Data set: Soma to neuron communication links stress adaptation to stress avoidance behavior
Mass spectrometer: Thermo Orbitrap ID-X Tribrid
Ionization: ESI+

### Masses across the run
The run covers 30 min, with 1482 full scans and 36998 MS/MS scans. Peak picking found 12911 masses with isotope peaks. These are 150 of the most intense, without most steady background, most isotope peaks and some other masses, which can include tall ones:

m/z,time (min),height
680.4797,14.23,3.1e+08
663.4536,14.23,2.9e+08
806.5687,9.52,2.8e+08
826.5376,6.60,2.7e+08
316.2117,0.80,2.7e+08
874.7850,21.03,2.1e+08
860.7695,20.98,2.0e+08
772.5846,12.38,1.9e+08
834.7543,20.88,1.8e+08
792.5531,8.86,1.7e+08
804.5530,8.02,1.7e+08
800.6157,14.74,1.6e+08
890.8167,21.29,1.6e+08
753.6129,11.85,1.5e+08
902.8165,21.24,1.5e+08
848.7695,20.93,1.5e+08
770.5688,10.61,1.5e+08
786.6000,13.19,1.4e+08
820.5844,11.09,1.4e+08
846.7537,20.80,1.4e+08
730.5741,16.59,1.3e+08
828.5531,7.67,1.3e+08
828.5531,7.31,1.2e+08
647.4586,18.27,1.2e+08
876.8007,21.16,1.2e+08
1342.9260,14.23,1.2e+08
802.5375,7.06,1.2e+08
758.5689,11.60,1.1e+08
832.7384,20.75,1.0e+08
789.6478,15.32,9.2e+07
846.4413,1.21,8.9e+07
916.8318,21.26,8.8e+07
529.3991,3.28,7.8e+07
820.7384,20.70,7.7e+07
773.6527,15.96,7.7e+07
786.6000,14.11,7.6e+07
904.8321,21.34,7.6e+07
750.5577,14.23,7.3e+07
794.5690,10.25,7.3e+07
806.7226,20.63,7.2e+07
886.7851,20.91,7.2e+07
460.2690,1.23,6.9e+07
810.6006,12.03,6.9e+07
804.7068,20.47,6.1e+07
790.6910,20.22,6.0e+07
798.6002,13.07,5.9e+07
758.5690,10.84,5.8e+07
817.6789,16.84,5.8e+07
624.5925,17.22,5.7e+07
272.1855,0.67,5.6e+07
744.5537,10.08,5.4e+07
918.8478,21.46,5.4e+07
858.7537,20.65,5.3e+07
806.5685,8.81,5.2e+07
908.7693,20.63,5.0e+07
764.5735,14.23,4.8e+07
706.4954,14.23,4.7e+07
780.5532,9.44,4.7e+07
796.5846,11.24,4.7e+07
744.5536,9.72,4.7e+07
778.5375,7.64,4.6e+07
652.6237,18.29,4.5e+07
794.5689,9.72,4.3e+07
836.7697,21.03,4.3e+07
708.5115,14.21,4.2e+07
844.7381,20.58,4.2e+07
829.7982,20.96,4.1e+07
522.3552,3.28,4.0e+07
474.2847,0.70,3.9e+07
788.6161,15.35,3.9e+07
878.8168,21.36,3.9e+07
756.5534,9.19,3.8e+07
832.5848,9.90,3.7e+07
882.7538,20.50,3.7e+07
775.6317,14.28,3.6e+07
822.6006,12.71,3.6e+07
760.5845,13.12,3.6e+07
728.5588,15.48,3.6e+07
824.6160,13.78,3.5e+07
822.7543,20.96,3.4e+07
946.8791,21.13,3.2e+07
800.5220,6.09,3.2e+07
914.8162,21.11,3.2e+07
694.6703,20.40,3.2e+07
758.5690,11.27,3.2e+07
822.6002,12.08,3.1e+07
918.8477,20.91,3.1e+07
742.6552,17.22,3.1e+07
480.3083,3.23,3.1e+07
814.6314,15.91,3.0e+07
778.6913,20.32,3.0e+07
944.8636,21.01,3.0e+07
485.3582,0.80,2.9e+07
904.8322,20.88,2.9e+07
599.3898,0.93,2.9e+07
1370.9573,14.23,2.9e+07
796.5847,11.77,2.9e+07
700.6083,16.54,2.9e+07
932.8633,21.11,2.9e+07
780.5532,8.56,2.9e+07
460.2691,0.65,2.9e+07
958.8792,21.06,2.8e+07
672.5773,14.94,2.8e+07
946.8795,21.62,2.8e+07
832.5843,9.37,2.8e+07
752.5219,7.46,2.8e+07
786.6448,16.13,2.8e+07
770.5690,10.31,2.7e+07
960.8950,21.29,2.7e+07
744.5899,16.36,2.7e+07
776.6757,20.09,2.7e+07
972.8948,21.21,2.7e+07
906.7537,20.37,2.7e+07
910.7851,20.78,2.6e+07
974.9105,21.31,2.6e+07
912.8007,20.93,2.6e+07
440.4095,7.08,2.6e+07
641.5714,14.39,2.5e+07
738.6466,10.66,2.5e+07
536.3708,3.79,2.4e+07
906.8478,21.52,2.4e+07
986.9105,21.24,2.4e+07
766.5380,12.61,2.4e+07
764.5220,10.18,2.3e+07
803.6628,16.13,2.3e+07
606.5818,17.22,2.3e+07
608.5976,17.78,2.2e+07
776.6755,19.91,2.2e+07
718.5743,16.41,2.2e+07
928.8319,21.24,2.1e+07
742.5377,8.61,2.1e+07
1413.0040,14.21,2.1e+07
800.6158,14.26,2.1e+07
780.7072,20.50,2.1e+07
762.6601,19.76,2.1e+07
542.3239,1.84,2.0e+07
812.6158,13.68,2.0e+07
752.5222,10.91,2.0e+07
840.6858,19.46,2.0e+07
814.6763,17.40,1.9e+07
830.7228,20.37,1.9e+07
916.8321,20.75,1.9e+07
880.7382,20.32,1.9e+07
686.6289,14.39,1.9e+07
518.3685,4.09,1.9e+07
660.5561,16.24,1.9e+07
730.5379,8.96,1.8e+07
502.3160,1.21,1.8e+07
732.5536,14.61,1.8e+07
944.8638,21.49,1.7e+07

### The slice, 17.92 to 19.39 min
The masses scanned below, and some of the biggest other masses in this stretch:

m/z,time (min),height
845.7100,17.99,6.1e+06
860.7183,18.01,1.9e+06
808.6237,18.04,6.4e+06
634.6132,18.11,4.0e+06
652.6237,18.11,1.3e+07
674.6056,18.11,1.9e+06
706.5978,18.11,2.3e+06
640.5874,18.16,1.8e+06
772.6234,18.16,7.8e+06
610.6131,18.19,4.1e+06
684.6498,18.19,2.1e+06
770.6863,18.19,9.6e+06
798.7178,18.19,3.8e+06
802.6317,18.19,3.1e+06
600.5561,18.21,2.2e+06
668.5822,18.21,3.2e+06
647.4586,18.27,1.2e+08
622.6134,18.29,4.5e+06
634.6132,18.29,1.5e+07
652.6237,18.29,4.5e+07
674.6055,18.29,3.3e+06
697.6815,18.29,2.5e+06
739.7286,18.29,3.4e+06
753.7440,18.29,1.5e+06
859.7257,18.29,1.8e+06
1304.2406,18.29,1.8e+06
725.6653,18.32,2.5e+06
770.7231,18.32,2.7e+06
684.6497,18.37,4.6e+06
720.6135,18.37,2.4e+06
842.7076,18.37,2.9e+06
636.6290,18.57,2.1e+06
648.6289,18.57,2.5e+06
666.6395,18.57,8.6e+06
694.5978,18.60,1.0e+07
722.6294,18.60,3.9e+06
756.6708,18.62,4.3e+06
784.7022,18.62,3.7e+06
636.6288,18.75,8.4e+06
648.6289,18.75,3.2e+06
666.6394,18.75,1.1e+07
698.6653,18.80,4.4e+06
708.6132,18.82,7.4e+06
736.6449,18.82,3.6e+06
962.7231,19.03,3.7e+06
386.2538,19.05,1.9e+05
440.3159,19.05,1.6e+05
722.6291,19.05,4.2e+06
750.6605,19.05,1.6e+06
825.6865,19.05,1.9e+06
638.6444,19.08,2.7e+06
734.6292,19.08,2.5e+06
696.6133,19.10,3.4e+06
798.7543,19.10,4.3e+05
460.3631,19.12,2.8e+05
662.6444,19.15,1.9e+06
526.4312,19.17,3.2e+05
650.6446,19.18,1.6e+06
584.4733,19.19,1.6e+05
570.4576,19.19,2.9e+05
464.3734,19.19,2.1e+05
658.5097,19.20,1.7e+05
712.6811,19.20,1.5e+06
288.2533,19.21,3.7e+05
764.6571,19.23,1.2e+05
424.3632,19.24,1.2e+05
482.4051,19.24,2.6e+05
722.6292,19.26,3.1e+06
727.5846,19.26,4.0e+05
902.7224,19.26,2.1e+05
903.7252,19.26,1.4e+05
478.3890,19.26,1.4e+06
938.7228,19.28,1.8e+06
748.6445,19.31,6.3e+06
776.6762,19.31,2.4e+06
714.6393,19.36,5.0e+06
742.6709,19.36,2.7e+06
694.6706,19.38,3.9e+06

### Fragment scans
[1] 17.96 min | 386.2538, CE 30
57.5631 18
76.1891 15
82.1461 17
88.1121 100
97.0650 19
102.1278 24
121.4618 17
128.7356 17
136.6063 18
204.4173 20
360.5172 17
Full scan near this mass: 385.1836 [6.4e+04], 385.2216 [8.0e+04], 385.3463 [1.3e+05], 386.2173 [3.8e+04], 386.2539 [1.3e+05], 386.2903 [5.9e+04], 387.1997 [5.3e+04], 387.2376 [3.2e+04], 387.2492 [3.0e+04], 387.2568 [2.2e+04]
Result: Best ion formula, uncertain: C20H36NO6+. A better scan would help confirm this. The spectrum may be mixed.
Assigned peaks:
- 102.1278: C6H16N+
- 97.0650: C6H9O+
- 88.1121: C5H14N+

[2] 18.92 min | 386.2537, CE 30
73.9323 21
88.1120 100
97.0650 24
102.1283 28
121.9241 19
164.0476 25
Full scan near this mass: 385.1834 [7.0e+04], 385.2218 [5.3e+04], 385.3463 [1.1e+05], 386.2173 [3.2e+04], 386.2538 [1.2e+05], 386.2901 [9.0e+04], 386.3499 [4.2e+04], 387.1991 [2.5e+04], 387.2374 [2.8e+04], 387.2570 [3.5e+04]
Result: Best ion formula, uncertain: C20H36NO6+. A better scan would help confirm this. The spectrum may be mixed.
Assigned peaks:
- 102.1283: C6H16N+
- 97.0650: C6H9O+
- 88.1120: C5H14N+

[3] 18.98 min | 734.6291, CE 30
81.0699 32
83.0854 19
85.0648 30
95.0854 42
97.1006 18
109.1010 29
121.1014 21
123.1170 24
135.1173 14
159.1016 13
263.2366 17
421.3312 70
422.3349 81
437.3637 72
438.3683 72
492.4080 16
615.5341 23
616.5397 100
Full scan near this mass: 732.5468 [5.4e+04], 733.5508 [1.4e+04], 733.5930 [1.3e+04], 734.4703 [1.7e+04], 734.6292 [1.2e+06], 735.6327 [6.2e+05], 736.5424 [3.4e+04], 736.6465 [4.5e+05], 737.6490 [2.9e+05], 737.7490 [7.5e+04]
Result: Best ion formula, uncertain: C45H84NO6+.
Assigned peaks:
- 616.5397: C40H72O4+•
- 615.5341: C40H71O4+
- 421.3312: C26H45O4+
- 263.2366: C18H31O+
- 159.1016: C8H15O3+
- 135.1173: C10H15+
- 123.1170: C9H15+
- 121.1014: C9H13+
- 109.1010: C8H13+
- 97.1006: C7H13+
- 95.0854: C7H11+
- 85.0648: C5H9O+
- 83.0854: C6H11+
- 81.0699: C6H9+

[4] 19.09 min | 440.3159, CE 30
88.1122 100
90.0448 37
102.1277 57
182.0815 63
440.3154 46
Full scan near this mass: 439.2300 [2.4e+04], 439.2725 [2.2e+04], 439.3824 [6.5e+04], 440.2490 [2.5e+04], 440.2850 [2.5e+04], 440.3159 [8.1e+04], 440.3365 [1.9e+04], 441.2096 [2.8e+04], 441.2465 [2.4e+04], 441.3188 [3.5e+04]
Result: Best ion formula, uncertain: C28H42NO3+. The spectrum may be mixed.
Assigned peaks:
- 440.3154: C28H42NO3+ precursor
- 182.0815: C9H12NO3+
- 102.1277: C6H16N+
- 88.1122: C5H14N+

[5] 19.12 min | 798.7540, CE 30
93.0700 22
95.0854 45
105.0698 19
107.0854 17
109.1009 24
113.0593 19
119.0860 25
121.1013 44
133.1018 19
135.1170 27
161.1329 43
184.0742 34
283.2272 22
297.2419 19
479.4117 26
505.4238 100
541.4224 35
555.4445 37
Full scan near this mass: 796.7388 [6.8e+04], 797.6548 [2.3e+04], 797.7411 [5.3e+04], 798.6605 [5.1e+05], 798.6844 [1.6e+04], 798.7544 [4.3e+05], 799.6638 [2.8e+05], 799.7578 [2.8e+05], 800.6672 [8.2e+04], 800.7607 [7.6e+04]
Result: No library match. No confident formula. Low-mass fragments fit 135.1170 C10H15+, 121.1013 C9H13+, 113.0593 C6H9O2+, 109.1009 C8H13+, 107.0854 C8H11+, 105.0698 C8H9+, 95.0854 C7H11+, 93.0700 C7H9+. The spectrum may be mixed.

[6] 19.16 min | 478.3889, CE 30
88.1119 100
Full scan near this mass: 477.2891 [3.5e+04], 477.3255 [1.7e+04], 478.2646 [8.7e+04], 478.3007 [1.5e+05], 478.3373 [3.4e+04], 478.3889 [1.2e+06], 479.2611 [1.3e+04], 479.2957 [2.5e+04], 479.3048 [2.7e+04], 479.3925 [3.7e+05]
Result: The ion is C29H52NO4+. Likely class: Steroids and steroid derivatives.
Assigned peaks:
- 88.1119: C5H14N+

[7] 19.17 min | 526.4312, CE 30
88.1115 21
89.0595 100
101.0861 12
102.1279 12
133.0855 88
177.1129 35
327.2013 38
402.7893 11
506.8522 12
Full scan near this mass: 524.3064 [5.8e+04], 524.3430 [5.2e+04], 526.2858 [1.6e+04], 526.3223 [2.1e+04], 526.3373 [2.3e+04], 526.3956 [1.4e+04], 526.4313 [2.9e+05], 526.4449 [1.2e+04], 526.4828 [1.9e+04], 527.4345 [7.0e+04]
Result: The ion is C27H60NO8+. Likely class: Organooxygen compounds.
Assigned peaks:
- 327.2013: C14H31O8+

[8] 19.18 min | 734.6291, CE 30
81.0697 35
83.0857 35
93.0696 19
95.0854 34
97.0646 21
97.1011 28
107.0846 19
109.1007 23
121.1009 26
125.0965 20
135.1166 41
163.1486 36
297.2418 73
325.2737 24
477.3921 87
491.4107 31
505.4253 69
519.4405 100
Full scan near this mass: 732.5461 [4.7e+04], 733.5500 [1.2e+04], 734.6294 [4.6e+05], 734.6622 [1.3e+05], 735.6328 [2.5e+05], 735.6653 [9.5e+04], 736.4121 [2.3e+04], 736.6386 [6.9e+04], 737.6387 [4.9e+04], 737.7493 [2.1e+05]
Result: Level 3: TG 42:3 | C45H80O6 | [M+NH4]+. Sum composition; the individual chains are not resolved.
Assigned peaks:
- 519.4405: C33H59O4+
- 505.4253: C32H57O4+
- 477.3921: C30H53O4+
- 325.2737: C20H37O3+
- 297.2418: C18H33O3+
- 163.1486: C12H19+
- 135.1166: C10H15+
- 125.0965: C8H13O+
- 121.1009: C9H13+
- 109.1007: C8H13+
- 107.0846: C8H11+
- 97.1011: C7H13+
- 97.0646: C6H9O+
- 95.0854: C7H11+
- 93.0696: C7H9+
- 83.0857: C6H11+
- 81.0697: C6H9+

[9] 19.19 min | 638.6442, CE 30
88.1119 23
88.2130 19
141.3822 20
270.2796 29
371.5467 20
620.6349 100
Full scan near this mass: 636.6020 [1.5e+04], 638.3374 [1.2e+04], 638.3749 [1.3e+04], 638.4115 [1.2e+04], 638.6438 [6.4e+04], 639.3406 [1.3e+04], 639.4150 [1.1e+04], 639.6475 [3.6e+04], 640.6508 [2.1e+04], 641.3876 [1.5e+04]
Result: The ion is C41H84NO3+.

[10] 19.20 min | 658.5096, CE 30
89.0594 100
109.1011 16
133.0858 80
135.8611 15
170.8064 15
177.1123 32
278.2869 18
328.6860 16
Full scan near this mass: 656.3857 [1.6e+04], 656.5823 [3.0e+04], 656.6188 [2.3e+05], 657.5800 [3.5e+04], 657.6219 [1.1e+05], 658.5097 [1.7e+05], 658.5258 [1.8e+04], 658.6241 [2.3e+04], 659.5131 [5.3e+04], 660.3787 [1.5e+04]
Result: Likely formula C33H68O11 ([M+NH4]+, ion C33H72NO11+). Likely class: Organooxygen compounds.
Assigned peaks:
- 177.1123: C8H17O4+
- 133.0858: C6H13O3+
- 109.1011: C8H13+
- 89.0594: C4H9O2+

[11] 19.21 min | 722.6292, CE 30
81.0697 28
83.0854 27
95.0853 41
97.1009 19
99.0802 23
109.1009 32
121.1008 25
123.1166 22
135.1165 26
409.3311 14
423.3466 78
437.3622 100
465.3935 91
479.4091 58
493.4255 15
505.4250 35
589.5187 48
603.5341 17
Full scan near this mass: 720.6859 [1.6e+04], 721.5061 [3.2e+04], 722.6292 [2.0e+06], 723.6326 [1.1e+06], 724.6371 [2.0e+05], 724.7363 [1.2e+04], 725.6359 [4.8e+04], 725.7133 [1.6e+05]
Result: triacylglycerol; TG 41:2; C44H80O6; [M+NH4]+. Sum composition; the individual chains are not resolved.
Assigned peaks:
- 603.5341: C39H71O4+
- 589.5187: C38H69O4+
- 505.4250: C32H57O4+
- 493.4255: C31H57O4+
- 479.4091: C30H55O4+
- 465.3935: C29H53O4+
- 437.3622: C27H49O4+
- 423.3466: C26H47O4+
- 409.3311: C25H45O4+
- 135.1165: C10H15+
- 123.1166: C9H15+
- 121.1008: C9H13+
- 109.1009: C8H13+
- 99.0802: C6H11O+
- 97.1009: C7H13+
- 95.0853: C7H11+
- 83.0854: C6H11+
- 81.0697: C6H9+

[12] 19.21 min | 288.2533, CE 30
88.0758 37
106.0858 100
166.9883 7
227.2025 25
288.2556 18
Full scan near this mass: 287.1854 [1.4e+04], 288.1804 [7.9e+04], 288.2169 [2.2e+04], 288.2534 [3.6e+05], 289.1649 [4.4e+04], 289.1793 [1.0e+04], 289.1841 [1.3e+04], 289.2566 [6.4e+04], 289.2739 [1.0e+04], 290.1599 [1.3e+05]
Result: [M+H]+ of C16H33NO3: Lauryl diethanolamide, CCCCCCCCCCCC(=O)N(CCO)CCO, or an isomer much like it. Likely class: Fatty Acyls.
Assigned peaks:
- 288.2556: C16H34NO3+ precursor
- 106.0858: C4H12NO2+
- 88.0758: C4H10NO+
Candidates for C16H33NO3 [M+H]+, with the chance of each:
- Lauryl diethanolamide, CCCCCCCCCCCC(=O)N(CCO)CCO, p=16%
- something else, p=84%

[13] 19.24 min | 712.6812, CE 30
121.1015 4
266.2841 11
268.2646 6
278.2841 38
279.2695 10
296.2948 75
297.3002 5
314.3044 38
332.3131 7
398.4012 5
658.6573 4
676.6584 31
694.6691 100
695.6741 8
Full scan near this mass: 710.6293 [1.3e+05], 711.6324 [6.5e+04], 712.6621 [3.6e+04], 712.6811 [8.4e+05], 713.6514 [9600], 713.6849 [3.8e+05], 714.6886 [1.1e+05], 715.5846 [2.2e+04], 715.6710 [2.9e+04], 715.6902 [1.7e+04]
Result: Likely formula C44H89NO5 ([M+H]+, ion C44H90NO5+). Likely class: Sphingolipids.
Assigned peaks:
- 694.6691: C44H88NO4+ loss of H2O
- 676.6584: C44H86NO3+ loss of 2 H2O
- 314.3044: C19H40NO2+
- 296.2948: C19H38NO+
- 278.2841: C19H36N+
- 266.2841: C18H36N+
- 121.1015: C9H13+

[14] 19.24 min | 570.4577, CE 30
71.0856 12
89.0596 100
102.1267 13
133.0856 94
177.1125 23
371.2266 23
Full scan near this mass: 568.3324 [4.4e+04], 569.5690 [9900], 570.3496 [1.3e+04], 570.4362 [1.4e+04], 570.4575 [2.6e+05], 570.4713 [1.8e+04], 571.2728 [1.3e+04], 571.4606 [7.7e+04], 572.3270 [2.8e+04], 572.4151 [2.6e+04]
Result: Likely formula C29H60O9 ([M+NH4]+, ion C29H64NO9+). Likely class: Organooxygen compounds.
Assigned peaks:
- 371.2266: C16H35O9+
- 177.1125: C8H17O4+
- 133.0856: C6H13O3+
- 89.0596: C4H9O2+
- 71.0856: C5H11+
Candidates for C29H60O9 [M+NH4]+, with the chance of each:
- CCCCCCCCCCCC(C)OCCOCCOCCOCCOCCOCCOCCOCCO, p=26%
- CCCCCCCCCCCCCOCCOCCOCCOCCOCCOCCOCCOCCO, p=14%
- CCCCCCCCCCC(CC)OCCOCCOCCOCCOCCOCCOCCOCCO (in silico), p=4%
- CCCCCCC(CCCCCC)OCCOCCOCCOCCOCCOCCOCCOCCO (in silico), p=3%
- something else, p=53%

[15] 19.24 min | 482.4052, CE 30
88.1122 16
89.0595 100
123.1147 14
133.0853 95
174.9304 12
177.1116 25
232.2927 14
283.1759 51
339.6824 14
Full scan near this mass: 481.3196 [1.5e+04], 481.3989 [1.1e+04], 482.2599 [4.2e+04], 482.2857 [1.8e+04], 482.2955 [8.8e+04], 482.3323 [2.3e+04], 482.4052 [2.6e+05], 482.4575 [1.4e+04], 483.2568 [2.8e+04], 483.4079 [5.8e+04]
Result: Likely formula C25H52O7 ([M+NH4]+, ion C25H56NO7+). Likely class: Organooxygen compounds.
Candidates for C25H52O7 [M+NH4]+, with the chance of each:
- CCCCCCCCCCCCCOCCOCCOCCOCCOCCOCCO, p=28%
- CCCCCCCCCCCC(C)OCCOCCOCCOCCOCCOCCO (in silico), p=6%
- something else, p=66%

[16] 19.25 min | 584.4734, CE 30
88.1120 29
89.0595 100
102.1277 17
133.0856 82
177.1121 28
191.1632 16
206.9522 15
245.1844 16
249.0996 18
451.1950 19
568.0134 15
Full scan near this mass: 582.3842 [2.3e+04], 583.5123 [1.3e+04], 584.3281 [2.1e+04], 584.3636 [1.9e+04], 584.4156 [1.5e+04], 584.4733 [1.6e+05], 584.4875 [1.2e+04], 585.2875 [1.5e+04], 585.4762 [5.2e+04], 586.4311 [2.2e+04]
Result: The ion is C30H66NO9+. Likely class: Organooxygen compounds.
Assigned peaks:
- 191.1632: C10H23O3+
- 177.1121: C8H17O4+
- 133.0856: C6H13O3+
- 89.0595: C4H9O2+

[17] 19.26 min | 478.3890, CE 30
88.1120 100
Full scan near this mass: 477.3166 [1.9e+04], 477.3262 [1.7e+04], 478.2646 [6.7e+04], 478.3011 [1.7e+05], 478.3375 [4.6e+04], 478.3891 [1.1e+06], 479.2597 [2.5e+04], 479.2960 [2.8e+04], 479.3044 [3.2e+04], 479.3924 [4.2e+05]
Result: The ion is C29H52NO4+.
Assigned peaks:
- 88.1120: C5H14N+

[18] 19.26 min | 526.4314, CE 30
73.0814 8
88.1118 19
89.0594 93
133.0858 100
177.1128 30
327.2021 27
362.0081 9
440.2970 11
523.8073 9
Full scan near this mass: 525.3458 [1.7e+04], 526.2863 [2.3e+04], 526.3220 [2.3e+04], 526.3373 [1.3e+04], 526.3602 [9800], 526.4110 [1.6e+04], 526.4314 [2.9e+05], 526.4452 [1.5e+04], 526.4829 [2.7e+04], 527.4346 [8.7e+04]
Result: Likely formula C27H56O8 ([M+NH4]+, ion C27H60NO8+). Likely class: Organooxygen compounds.
Candidates for C27H56O8 [M+NH4]+, with the chance of each:
- CCCCCCCCCCCCCOCCOCCOCCOCCOCCOCCOCCO, p=19%
- CCCCCCCCCCCC(C)OCCOCCOCCOCCOCCOCCOCCO (in silico), p=10%
- something else, p=71%

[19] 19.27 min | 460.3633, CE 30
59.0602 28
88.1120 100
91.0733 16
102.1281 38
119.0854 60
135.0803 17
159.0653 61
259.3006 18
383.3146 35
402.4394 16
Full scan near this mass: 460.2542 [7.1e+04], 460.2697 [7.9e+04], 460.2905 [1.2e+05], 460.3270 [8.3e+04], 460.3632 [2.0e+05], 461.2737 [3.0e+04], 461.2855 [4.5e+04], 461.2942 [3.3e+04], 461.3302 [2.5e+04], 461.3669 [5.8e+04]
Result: The ion is C25H50NO6+.
Assigned peaks:
- 383.3146: C23H43O4+ loss of C2H7NO2
- 159.0653: C7H11O4+
- 135.0803: C9H11O+
- 119.0854: C9H11+

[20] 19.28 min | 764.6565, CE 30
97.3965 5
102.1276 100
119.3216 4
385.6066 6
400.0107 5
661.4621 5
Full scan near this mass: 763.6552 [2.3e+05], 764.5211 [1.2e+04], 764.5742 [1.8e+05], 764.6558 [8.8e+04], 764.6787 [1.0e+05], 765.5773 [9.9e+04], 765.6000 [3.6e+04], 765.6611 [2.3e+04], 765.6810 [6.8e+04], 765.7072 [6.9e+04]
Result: Best ion formula, uncertain: C47H88NO6+. The selected precursor is its M+2 isotope peak. The spectrum may be mixed.

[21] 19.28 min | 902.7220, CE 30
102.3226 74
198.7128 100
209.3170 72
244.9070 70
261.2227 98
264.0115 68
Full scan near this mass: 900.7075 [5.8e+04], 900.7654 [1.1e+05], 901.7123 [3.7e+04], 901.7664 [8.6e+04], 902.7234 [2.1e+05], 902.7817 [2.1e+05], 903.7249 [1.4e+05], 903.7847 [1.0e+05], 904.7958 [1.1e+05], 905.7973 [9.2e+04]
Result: Best ion formula, uncertain: C58H96NO6+. A better scan would help confirm this. Much of the strong signal is not assigned to this ion.

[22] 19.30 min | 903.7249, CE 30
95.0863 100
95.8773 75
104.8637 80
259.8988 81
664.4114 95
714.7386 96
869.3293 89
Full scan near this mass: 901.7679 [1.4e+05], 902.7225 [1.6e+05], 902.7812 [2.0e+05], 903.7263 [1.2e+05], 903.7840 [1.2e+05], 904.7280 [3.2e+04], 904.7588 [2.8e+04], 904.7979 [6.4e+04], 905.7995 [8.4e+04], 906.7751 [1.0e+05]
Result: Best ion formula, uncertain: C58H96NO6+. The selected precursor is its M+1 isotope peak. The spectrum may be mixed.

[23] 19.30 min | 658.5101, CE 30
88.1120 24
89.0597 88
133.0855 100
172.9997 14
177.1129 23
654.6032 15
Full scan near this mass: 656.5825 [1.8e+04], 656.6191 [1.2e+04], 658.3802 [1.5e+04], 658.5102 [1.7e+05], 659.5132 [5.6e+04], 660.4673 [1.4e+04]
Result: The ion is C33H72NO11+. Likely class: Organooxygen compounds.
Assigned peaks:
- 133.0855: C6H13O3+
- 89.0597: C4H9O2+

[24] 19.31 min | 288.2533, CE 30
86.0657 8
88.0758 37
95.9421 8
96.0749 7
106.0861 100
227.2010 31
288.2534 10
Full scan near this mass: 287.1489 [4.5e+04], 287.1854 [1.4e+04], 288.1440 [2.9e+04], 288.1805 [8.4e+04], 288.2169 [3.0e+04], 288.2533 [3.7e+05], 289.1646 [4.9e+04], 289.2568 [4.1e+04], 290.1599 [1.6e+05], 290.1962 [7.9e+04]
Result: [M+H]+ of C16H33NO3: Lauryl diethanolamide, CCCCCCCCCCCC(=O)N(CCO)CCO, or an isomer much like it. Likely class: Fatty Acyls.
Assigned peaks:
- 288.2534: C16H34NO3+ precursor
- 227.2010: C14H27O2+ loss of C2H7NO
- 106.0861: C4H12NO2+
- 88.0758: C4H10NO+
Candidates for C16H33NO3 [M+H]+, with the chance of each:
- Lauryl diethanolamide, CCCCCCCCCCCC(=O)N(CCO)CCO, p=16%
- something else, p=84%

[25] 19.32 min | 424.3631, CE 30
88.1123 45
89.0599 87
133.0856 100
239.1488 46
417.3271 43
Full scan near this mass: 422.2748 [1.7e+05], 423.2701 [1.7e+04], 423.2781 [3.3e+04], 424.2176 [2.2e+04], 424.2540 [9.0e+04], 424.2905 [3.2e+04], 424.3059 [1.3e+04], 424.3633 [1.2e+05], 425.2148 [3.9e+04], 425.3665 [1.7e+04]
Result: The ion is C22H50NO6+. Likely class: Organooxygen compounds.
Assigned peaks:
- 239.1488: C10H23O6+

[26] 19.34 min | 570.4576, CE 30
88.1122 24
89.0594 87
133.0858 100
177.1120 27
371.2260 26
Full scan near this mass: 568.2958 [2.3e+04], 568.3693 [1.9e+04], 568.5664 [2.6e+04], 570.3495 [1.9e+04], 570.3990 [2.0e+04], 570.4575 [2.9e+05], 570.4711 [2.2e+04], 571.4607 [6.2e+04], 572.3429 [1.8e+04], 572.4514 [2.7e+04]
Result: The ion is C29H64NO9+. Likely class: Organooxygen compounds.
Assigned peaks:
- 371.2260: C16H35O9+
- 177.1120: C8H17O4+
- 133.0858: C6H13O3+
- 89.0594: C4H9O2+

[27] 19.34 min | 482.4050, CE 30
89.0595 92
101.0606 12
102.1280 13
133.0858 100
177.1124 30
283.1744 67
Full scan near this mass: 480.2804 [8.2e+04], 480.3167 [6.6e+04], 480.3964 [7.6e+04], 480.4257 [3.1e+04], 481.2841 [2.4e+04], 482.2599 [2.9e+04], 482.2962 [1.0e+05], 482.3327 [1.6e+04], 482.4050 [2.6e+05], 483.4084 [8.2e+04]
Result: Likely formula C25H52O7 ([M+NH4]+, ion C25H56NO7+). Likely class: Organooxygen compounds.
Assigned peaks:
- 283.1744: C12H27O7+
Candidates for C25H52O7 [M+NH4]+, with the chance of each:
- CCCCCCCCCCCCCOCCOCCOCCOCCOCCOCCO, p=28%
- CCCCCCCCCCCC(C)OCCOCCOCCOCCOCCOCCO (in silico), p=6%
- something else, p=66%

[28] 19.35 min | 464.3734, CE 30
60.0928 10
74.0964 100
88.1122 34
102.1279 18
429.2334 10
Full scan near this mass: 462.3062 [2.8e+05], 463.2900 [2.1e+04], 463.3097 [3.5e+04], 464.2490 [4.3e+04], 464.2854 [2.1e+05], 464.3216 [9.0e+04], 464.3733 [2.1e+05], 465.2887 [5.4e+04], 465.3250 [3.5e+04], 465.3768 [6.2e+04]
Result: The ion is C28H50NO4+.
Assigned peaks:
- 102.1279: C6H16N+
- 88.1122: C5H14N+
- 74.0964: C4H12N+

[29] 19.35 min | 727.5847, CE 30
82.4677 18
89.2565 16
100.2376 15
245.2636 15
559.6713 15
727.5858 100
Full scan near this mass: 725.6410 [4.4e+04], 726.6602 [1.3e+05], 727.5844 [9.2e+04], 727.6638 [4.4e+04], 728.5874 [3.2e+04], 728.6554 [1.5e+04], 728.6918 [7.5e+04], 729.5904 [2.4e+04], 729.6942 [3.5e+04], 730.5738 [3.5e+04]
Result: Elutes with scan 11, and together they fit one molecule, C44H80O6, as [M+NH4]+ there and [M+Na]+ here. That would make the ion C44H80NaO6+.

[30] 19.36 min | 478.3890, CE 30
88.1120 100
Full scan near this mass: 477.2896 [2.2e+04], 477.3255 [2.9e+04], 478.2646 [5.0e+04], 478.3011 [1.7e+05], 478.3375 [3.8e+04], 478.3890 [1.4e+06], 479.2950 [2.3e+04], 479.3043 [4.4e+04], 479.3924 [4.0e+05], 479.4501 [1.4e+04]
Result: The ion is C29H52NO4+.
Assigned peaks:
- 88.1120: C5H14N+

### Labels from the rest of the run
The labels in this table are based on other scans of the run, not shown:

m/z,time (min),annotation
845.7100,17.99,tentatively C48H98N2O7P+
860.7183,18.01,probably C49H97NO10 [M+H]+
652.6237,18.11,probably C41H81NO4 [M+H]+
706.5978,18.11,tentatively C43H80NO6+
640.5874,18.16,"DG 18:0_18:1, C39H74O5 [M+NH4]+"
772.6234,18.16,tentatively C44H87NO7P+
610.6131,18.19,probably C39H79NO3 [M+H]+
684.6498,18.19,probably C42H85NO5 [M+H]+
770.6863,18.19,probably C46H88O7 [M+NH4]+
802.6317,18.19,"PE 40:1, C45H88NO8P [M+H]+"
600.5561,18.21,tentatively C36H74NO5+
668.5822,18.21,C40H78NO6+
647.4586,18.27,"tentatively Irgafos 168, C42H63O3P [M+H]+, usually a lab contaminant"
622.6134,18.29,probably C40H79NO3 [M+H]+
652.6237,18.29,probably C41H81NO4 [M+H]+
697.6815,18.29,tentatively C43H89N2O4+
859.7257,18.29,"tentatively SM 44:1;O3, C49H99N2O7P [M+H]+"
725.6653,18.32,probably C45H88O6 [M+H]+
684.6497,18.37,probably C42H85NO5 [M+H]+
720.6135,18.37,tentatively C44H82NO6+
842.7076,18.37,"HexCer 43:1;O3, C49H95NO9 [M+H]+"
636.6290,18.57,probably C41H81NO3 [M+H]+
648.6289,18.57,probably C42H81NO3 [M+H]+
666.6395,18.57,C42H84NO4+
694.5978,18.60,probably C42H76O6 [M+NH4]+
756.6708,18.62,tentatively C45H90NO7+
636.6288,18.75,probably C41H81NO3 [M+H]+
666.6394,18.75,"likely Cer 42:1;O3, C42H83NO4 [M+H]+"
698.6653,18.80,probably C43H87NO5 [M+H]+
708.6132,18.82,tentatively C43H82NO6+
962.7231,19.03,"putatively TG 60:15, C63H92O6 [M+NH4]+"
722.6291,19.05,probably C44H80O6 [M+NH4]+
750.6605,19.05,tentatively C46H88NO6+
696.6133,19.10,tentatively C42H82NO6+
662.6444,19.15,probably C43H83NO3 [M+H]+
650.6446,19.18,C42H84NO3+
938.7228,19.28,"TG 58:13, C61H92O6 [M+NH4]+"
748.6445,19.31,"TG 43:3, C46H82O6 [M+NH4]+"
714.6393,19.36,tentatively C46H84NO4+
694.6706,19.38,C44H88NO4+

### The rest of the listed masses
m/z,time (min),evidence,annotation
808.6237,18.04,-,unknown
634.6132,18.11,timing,probably [M+H-H2O]+ of the molecule that gives 652.6237 (C41H81NO4)
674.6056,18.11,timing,probably [M+Na]+ of the molecule that gives 652.6237 (C41H81NO4)
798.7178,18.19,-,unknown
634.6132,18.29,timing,probably [M+H-H2O]+ of the molecule that gives 652.6237 (C41H81NO4)
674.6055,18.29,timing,probably [M+Na]+ of the molecule that gives 652.6237 (C41H81NO4)
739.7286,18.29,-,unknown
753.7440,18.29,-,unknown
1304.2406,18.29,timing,probably [2M+H]+ of the molecule that gives 652.6237 (C41H81NO4)
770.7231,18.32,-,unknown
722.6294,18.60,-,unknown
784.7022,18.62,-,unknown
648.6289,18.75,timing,probably [M+H-H2O]+ of the molecule that gives 666.6394 (likely Cer 42:1;O3)
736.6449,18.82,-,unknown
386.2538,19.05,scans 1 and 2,tentatively C20H36NO6+ (the spectrum may be mixed)
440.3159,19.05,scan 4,tentatively C28H42NO3+ (the spectrum may be mixed)
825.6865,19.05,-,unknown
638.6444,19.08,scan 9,probably C41H84NO3+
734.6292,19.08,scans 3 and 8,"TG 42:3, C45H80O6 [M+NH4]+"
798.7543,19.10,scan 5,unknown
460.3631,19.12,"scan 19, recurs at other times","C25H50NO6+ (perhaps background, or a peak's tail)"
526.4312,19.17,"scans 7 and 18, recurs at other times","probably C27H56O8 [M+NH4]+ (perhaps background, or a peak's tail)"
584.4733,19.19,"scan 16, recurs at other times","C30H66NO9+ (perhaps background, or a peak's tail)"
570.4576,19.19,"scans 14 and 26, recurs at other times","probably C29H60O9 [M+NH4]+ (perhaps background, or a peak's tail)"
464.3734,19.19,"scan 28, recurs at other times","C28H50NO4+ (perhaps background, or a peak's tail)"
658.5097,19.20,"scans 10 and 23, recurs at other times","probably C33H68O11 [M+NH4]+ (perhaps background, or a peak's tail)"
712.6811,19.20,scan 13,probably C44H89NO5 [M+H]+
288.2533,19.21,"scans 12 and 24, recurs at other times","Lauryl diethanolamide or an isomer, C16H33NO3 [M+H]+, usually a lab contaminant (perhaps background, or a peak's tail)"
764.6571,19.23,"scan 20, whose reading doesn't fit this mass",unknown
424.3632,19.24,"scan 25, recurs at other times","C22H50NO6+ (perhaps background, or a peak's tail)"
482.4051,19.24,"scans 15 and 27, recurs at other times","probably C25H52O7 [M+NH4]+ (perhaps background, or a peak's tail)"
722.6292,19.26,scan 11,"TG 41:2, C44H80O6 [M+NH4]+"
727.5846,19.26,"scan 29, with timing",probably [M+Na]+ of the molecule that gives 722.6292 (TG 41:2)
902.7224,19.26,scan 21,tentatively C58H96NO6+ (the spectrum may be mixed)
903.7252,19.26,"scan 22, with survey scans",probably an isotope peak of 902.7224
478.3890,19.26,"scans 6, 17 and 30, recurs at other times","C29H52NO4+ (perhaps background, or a peak's tail)"
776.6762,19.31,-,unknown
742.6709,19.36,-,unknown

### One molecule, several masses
- At 18.11 min, 3 masses probably come from one molecule, C41H81NO4: 652.6237 [M+H]+, 674.6056 [M+Na]+ and 634.6132 [M+H-H2O]+.
- At 18.29 min, 4 masses probably come from one molecule, C41H81NO4: 652.6237 [M+H]+, 674.6055 [M+Na]+, 634.6132 [M+H-H2O]+ and 1304.2406 [2M+H]+.
- At 18.75 min, 2 masses probably come from one molecule, likely Cer 42:1;O3 (C42H83NO4): 666.6394 [M+H]+ and 648.6289 [M+H-H2O]+.
- At 19.26 min, 2 masses probably come from one molecule, TG 41:2 (C44H80O6): 722.6292 [M+NH4]+ and 727.5846 [M+Na]+.